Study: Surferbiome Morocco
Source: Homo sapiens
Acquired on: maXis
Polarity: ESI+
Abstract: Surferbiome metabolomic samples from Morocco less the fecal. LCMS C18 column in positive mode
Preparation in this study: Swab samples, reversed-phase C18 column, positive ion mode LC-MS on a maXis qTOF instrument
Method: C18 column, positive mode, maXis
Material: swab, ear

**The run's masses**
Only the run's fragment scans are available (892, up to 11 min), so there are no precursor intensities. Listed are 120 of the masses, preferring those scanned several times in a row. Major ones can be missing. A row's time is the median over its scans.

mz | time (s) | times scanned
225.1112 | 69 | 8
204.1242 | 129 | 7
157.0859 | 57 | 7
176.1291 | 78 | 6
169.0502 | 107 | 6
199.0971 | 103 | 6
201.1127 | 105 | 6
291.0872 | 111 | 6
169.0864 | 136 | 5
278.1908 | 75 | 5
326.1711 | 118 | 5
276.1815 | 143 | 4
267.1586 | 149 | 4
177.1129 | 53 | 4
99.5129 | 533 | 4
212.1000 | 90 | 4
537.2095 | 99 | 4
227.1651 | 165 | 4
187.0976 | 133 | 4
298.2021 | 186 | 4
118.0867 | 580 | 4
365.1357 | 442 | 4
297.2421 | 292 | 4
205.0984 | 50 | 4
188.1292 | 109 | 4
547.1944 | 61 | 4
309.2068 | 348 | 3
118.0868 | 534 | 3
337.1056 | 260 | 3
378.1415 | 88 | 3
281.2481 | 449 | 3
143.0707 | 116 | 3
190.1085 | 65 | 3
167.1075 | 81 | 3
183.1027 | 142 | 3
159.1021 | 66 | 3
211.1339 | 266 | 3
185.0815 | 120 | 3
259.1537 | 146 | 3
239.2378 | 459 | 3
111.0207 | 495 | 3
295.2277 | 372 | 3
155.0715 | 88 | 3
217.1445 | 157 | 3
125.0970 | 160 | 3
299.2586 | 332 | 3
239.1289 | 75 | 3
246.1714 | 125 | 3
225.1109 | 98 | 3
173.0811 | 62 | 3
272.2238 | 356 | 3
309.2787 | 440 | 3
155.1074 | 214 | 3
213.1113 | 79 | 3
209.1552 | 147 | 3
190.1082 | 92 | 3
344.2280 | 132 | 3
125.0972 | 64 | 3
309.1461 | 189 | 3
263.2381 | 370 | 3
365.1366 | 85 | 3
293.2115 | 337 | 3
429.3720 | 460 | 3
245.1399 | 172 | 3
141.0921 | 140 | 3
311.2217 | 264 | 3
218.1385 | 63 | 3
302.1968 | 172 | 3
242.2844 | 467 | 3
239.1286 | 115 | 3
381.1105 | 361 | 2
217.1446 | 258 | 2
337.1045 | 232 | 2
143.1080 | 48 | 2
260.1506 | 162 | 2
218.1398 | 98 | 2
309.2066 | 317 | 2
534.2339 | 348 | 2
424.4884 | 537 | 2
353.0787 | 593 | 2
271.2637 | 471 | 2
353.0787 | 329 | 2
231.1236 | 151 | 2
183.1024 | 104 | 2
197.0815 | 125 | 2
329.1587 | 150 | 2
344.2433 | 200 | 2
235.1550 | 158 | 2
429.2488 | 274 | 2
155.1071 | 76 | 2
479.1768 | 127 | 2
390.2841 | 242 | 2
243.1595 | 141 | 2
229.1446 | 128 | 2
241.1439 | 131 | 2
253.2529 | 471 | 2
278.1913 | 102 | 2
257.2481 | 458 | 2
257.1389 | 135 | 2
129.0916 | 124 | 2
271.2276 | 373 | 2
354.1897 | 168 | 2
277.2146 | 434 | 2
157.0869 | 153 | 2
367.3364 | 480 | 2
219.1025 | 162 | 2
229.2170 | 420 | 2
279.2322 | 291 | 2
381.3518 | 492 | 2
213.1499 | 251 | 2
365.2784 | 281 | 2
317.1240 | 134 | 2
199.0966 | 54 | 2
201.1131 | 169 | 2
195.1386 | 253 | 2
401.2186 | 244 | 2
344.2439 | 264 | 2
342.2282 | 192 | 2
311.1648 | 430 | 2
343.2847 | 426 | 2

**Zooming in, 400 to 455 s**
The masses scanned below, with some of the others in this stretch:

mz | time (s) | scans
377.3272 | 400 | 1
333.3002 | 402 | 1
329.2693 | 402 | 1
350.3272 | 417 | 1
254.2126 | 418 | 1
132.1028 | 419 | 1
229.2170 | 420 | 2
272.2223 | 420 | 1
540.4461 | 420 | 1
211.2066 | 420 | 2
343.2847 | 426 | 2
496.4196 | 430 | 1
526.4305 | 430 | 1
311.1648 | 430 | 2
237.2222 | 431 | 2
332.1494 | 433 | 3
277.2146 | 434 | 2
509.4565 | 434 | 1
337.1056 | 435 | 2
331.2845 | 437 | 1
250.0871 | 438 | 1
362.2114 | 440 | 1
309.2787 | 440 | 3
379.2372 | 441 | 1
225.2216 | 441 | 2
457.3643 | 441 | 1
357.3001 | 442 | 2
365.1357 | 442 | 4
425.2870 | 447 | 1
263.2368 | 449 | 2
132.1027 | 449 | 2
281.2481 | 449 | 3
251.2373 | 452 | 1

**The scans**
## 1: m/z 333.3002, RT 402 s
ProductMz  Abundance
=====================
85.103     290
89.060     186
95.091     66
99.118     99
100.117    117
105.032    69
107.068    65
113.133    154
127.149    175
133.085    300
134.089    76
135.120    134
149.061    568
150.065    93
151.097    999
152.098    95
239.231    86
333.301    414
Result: Fragments: 151.097 C6H15O4+, 127.149 C9H19+, 85.103 C6H13+. [M+H]+ of C19H40O4; a weak lead is 2-[2-(2-tridecoxyethoxy)ethoxy]ethanol, CCCCCCCCCCCCCOCCOCCOCCO or something close to it. Confidence 0.51. Likely class: Organooxygen compounds.
Candidates for C19H40O4 [M+H]+, with the chance of each:
41% 2-[2-(2-tridecoxyethoxy)ethoxy]ethanol, CCCCCCCCCCCCCOCCOCCOCCO
59% something else

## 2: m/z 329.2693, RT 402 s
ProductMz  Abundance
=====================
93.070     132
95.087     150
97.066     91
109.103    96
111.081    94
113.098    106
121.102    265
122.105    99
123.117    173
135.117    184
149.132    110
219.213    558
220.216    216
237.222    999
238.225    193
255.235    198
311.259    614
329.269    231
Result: Peaks explained: 311.259 C19H35O3+, 237.222 C16H29O+. Probably MG 16:1, C19H36O4, as [M+H]+. Confidence 0.76.

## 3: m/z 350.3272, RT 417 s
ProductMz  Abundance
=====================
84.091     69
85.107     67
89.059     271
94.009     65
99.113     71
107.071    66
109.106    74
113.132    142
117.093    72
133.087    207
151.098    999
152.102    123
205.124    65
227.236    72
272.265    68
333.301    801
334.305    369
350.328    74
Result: Assigned product ions: 333.301 C19H41O4+, 151.098 C6H15O4+, 117.093 C6H13O2+, 113.132 C8H17+. [M+NH4]+ of C19H40O4; a weak lead is 2-[2-(2-tridecoxyethoxy)ethoxy]ethanol, CCCCCCCCCCCCCOCCOCCOCCO or something close to it. Confidence 0.69.

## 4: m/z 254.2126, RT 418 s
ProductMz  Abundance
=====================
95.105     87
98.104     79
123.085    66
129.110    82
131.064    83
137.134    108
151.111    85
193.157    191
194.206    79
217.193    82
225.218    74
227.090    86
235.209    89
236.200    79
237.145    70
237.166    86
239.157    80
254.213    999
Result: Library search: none. No confident formula. Small ions: 137.134 C10H17+.

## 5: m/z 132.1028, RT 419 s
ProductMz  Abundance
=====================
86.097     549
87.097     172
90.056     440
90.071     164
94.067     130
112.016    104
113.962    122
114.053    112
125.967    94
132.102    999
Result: Assigned product ions: 90.056 C3H8NO2+, 86.097 C5H12N+. Likely formula C6H13NO2 ([M+H]+, ion C6H14NO2+). Confidence 0.95.

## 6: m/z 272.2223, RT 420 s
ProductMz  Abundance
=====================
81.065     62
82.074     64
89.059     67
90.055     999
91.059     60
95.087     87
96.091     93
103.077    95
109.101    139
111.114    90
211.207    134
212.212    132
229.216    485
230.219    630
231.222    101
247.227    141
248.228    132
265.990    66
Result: Assigned product ions: 229.216 C14H29O2+, 211.207 C14H27O+, 109.101 C8H13+, 103.077 C5H11O2+, 95.087 C7H11+, 90.055 C3H8NO2+. Tentative composition C15H30NO3+. Confidence 0.82.
Candidates for C15H29NO3 [M+H]+, with the chance of each:
21% 2-(dodecanoylamino)propanoic acid, CCCCCCCCCCCC(=O)NC(C)C(=O)O
6% N-Dodecanoyl-N-methylglycine, CCCCCCCCCCCC(=O)N(C)CC(=O)O
73% something else

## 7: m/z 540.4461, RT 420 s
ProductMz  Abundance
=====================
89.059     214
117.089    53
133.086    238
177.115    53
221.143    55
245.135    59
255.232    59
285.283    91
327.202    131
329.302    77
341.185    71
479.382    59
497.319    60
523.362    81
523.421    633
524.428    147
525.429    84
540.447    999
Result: Tentative composition C29H58N5O4+. This spectrum alone may not be enough to confirm it. Confidence 0.65.

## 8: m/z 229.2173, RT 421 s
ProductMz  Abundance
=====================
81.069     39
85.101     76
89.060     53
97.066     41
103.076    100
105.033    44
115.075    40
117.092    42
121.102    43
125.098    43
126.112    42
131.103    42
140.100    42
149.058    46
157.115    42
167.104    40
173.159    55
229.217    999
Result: Peaks explained: 103.076 C5H11O2+, 85.101 C6H13+. Composition C14H29O2+; not identified further.

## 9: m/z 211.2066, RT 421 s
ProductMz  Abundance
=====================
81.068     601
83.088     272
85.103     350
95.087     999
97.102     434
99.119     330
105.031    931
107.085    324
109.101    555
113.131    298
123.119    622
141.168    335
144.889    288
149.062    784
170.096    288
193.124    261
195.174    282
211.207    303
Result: Composition C14H27O+; not identified further. This scan alone may not settle the call.

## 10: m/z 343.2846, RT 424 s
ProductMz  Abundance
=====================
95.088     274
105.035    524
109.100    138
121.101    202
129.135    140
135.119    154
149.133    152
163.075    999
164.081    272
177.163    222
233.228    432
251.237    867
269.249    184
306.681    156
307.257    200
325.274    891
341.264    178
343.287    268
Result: Fragments: 325.274 C20H37O3+, 251.237 C17H31O+, 233.228 C17H29+, 121.101 C9H13+, 105.035 C7H5O+, 95.088 C7H11+. Tentative composition C20H39O4+.

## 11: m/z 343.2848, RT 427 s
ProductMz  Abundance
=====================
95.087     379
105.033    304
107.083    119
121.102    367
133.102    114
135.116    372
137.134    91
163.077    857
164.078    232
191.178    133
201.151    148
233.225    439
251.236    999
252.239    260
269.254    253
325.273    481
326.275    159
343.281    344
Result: Fragments: 251.236 C17H31O+, 135.116 C10H15+, 95.087 C7H11+. Likely formula C20H38O4 ([M+H]+, ion C20H39O4+).

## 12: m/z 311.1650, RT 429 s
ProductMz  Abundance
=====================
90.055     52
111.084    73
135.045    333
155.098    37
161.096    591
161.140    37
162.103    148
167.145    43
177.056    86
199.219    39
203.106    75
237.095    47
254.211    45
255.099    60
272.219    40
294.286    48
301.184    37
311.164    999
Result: Assigned product ions: 237.095 C16H13O2+, 177.056 C10H9O3+, 161.096 C11H13O+, 135.045 C8H7O2+. Tentatively Avobenzone, COc1ccc(C(=O)CC(=O)c2ccc(C(C)(C)C)cc2)cc1 (C20H22O3, [M+H]+). Confidence 0.56.
Candidates for C20H22O3 [M+H]+, with the chance of each:
56% Avobenzone, COc1ccc(C(=O)CC(=O)c2ccc(C(C)(C)C)cc2)cc1
44% something else

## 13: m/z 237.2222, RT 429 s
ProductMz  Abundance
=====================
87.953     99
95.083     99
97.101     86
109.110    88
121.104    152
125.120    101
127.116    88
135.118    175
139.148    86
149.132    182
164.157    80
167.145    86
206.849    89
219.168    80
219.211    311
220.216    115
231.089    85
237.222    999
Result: Peaks explained: 219.211 C16H27+, 167.145 C11H19O+, 139.148 C10H19+, 135.118 C10H15+, 121.104 C9H13+, 97.101 C7H13+. Composition C16H29O+; not identified further.

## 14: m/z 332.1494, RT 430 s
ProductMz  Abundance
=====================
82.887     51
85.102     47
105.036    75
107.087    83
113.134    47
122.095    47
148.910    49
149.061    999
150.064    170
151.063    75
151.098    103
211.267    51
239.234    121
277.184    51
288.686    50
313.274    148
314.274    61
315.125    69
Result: Tentative composition C18H22NO5+. This scan alone may not settle the call. Confidence 0.85.

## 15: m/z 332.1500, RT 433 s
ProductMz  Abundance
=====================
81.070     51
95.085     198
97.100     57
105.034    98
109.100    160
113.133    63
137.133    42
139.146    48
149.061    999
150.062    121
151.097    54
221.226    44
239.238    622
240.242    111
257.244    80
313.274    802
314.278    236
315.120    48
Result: Peaks explained: 149.061 C9H9O2+, 105.034 C7H5O+, 95.085 C7H11+. Tentatively Diethylene glycol dibenzoate, O=C(OCCOCCOC(=O)c1ccccc1)c1ccccc1 (C18H18O5, [M+NH4]+). Much of the strong signal is not assigned to this ion.

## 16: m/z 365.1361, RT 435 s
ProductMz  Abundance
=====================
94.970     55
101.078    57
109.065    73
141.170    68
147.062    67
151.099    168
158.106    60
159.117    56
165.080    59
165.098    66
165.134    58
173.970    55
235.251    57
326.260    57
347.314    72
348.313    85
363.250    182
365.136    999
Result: Tentative composition C20H22NaO5+. Another ion of the same compound would help confirm this.

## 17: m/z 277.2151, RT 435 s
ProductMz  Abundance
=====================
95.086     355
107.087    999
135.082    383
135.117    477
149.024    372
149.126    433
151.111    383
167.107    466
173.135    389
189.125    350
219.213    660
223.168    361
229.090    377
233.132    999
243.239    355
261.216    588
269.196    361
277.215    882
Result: Composition C16H30NaO2+; not identified further. Another ion of the same compound would help confirm this. Much of the strong signal is not assigned to this ion.

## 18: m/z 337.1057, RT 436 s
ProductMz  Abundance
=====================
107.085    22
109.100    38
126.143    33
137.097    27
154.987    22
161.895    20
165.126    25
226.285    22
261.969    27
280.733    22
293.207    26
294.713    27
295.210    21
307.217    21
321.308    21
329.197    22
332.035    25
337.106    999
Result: Tentative composition C18H18NaO5+. Another ion of the same compound would help confirm this.

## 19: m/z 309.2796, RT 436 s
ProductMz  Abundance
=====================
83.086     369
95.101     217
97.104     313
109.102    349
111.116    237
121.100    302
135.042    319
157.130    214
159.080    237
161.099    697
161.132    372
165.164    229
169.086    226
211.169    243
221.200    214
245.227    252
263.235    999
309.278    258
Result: Peaks explained: 245.227 C18H29+, 161.132 C12H17+, 109.102 C8H13+, 83.086 C6H11+. Tentative composition C20H37O2+. Much of the strong signal is not assigned to this ion.

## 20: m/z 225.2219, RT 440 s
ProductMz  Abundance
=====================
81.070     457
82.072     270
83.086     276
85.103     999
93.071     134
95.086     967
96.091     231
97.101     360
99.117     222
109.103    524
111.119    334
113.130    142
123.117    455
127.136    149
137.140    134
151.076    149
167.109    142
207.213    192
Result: Fragments: 95.086 C7H11+, 85.103 C6H13+. Composition C15H29O+; not identified further. Confidence 1.00.

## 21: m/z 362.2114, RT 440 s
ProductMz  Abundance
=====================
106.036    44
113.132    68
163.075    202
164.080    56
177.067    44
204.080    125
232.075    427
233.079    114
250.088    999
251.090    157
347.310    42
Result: Tentative composition C24H28NO2+. Another ion of the same compound would help confirm this. Confidence 0.78.

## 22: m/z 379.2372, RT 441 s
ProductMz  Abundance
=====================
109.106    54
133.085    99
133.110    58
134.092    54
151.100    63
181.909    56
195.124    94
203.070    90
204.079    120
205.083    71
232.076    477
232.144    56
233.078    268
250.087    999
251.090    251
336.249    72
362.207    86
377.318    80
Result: Tentatively Octocrylene, CCCCC(CC)COC(=O)C(C#N)=C(c1ccccc1)c1ccccc1 (C24H27NO2, [M+NH4]+).

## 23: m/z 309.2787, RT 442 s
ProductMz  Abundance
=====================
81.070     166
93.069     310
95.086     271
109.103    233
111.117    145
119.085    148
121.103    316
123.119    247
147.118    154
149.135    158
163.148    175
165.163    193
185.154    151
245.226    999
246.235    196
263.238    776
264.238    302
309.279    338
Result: Losses: C2H6O (ethanol) to 263.238. Level 3: C20H36O2 | [M+H]+ | FA 18:2 ethyl ester or isomer.

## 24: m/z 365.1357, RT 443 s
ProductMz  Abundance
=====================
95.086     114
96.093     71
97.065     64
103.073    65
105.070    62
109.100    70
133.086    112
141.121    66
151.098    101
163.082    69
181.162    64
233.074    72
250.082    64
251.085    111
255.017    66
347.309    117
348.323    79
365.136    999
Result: Tentative composition C20H22NaO5+. Another ion of the same compound would help confirm this.

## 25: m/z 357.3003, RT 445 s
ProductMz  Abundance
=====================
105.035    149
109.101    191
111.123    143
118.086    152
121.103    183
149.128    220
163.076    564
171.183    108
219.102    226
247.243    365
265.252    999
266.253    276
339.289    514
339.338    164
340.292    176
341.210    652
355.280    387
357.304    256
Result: Fragment formulas: 339.289 C21H39O3+, 265.252 C18H33O+. Tentative composition C21H41O4+.

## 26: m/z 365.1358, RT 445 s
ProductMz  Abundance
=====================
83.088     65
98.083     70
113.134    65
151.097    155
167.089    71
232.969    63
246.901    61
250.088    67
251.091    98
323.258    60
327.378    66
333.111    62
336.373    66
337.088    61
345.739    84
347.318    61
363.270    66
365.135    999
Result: Tentative composition C20H22NaO5+. Another ion of the same compound would help confirm this.

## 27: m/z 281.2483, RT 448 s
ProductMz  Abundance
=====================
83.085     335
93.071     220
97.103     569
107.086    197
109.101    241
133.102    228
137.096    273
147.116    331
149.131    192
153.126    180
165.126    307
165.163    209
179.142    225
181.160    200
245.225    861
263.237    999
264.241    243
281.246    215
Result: Fragment formulas: 263.237 C18H31O+, 97.103 C7H13+, 83.085 C6H11+. Likely formula C18H32O2 ([M+H]+, ion C18H33O2+). Confidence 0.82.

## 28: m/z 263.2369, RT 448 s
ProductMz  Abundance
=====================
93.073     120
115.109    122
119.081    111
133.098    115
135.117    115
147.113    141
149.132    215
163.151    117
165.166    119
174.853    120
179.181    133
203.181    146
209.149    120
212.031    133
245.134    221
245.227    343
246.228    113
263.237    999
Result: Peaks explained: 245.227 C18H29+, 203.181 C15H23+, 179.181 C13H23+, 165.166 C12H21+, 163.151 C12H19+, 135.117 C10H15+. Tentative composition C18H31O+.

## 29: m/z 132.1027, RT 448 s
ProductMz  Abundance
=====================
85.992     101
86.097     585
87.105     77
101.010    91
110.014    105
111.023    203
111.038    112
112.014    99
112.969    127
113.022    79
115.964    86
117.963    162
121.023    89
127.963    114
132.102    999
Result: Likely formula C6H13NO2 ([M+H]+, ion C6H14NO2+).

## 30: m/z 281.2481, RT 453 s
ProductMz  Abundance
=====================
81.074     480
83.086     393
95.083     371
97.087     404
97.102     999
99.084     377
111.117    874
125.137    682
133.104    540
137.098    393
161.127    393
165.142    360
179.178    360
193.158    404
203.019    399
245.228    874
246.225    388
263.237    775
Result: Fragment formulas: 111.117 C8H15+, 97.102 C7H13+. Composition C18H33O2+; not identified further. Much of the strong signal is not assigned to this ion.

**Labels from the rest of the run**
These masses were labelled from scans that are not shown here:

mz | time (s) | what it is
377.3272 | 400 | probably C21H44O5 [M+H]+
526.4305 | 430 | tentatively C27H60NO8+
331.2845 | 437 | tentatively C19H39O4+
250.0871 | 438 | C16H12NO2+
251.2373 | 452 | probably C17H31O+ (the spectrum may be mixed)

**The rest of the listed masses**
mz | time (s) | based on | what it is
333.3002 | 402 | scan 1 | tentatively 2-[2-(2-tridecoxyethoxy)ethoxy]ethanol or an isomer, C19H40O4 [M+H]+, usually a lab contaminant
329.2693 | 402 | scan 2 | likely MG 16:1, C19H36O4 [M+H]+
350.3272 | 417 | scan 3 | tentatively 2-[2-(2-tridecoxyethoxy)ethoxy]ethanol or an isomer, C19H40O4 [M+NH4]+, usually a lab contaminant
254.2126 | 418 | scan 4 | unassigned
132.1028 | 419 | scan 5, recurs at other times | probably C6H13NO2 [M+H]+ (perhaps background, or a peak's tail)
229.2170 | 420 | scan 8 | probably C14H29O2+
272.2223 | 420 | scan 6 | tentatively C15H30NO3+
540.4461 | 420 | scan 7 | tentatively C29H58N5O4+
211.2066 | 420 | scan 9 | probably C14H27O+
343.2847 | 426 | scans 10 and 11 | probably C20H38O4 [M+H]+
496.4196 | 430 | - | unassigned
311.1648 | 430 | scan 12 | tentatively Avobenzone, C20H22O3 [M+H]+
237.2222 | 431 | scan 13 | probably C16H29O+
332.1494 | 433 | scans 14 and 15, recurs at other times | tentatively Diethylene glycol dibenzoate, C18H18O5 [M+NH4]+ (the spectrum may be mixed), usually a lab contaminant (perhaps background, or a peak's tail)
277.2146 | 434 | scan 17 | probably C16H30NaO2+ (the spectrum may be mixed)
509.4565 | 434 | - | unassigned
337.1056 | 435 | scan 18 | tentatively C18H18NaO5+
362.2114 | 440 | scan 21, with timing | probably [M+H]+ of the molecule that gives 379.2372 (tentatively Octocrylene), usually a lab contaminant
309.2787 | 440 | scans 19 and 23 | tentatively FA 18:2 ethyl ester or an isomer, C20H36O2 [M+H]+
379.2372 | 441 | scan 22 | tentatively Octocrylene, C24H27NO2 [M+NH4]+, usually a lab contaminant
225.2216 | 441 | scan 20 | C15H29O+
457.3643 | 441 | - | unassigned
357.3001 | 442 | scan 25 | tentatively C21H41O4+
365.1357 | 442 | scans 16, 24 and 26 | tentatively C20H22NaO5+
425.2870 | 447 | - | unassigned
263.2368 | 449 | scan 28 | tentatively C18H31O+
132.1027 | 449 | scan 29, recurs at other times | probably C6H13NO2 [M+H]+ (perhaps background, or a peak's tail)
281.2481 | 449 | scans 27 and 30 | probably C18H32O2 [M+H]+

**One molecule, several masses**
- At 441 s, 2 masses probably come from one molecule, tentatively Octocrylene (C24H27NO2), usually a lab contaminant: 379.2372 [M+NH4]+ and 362.2114 [M+H]+.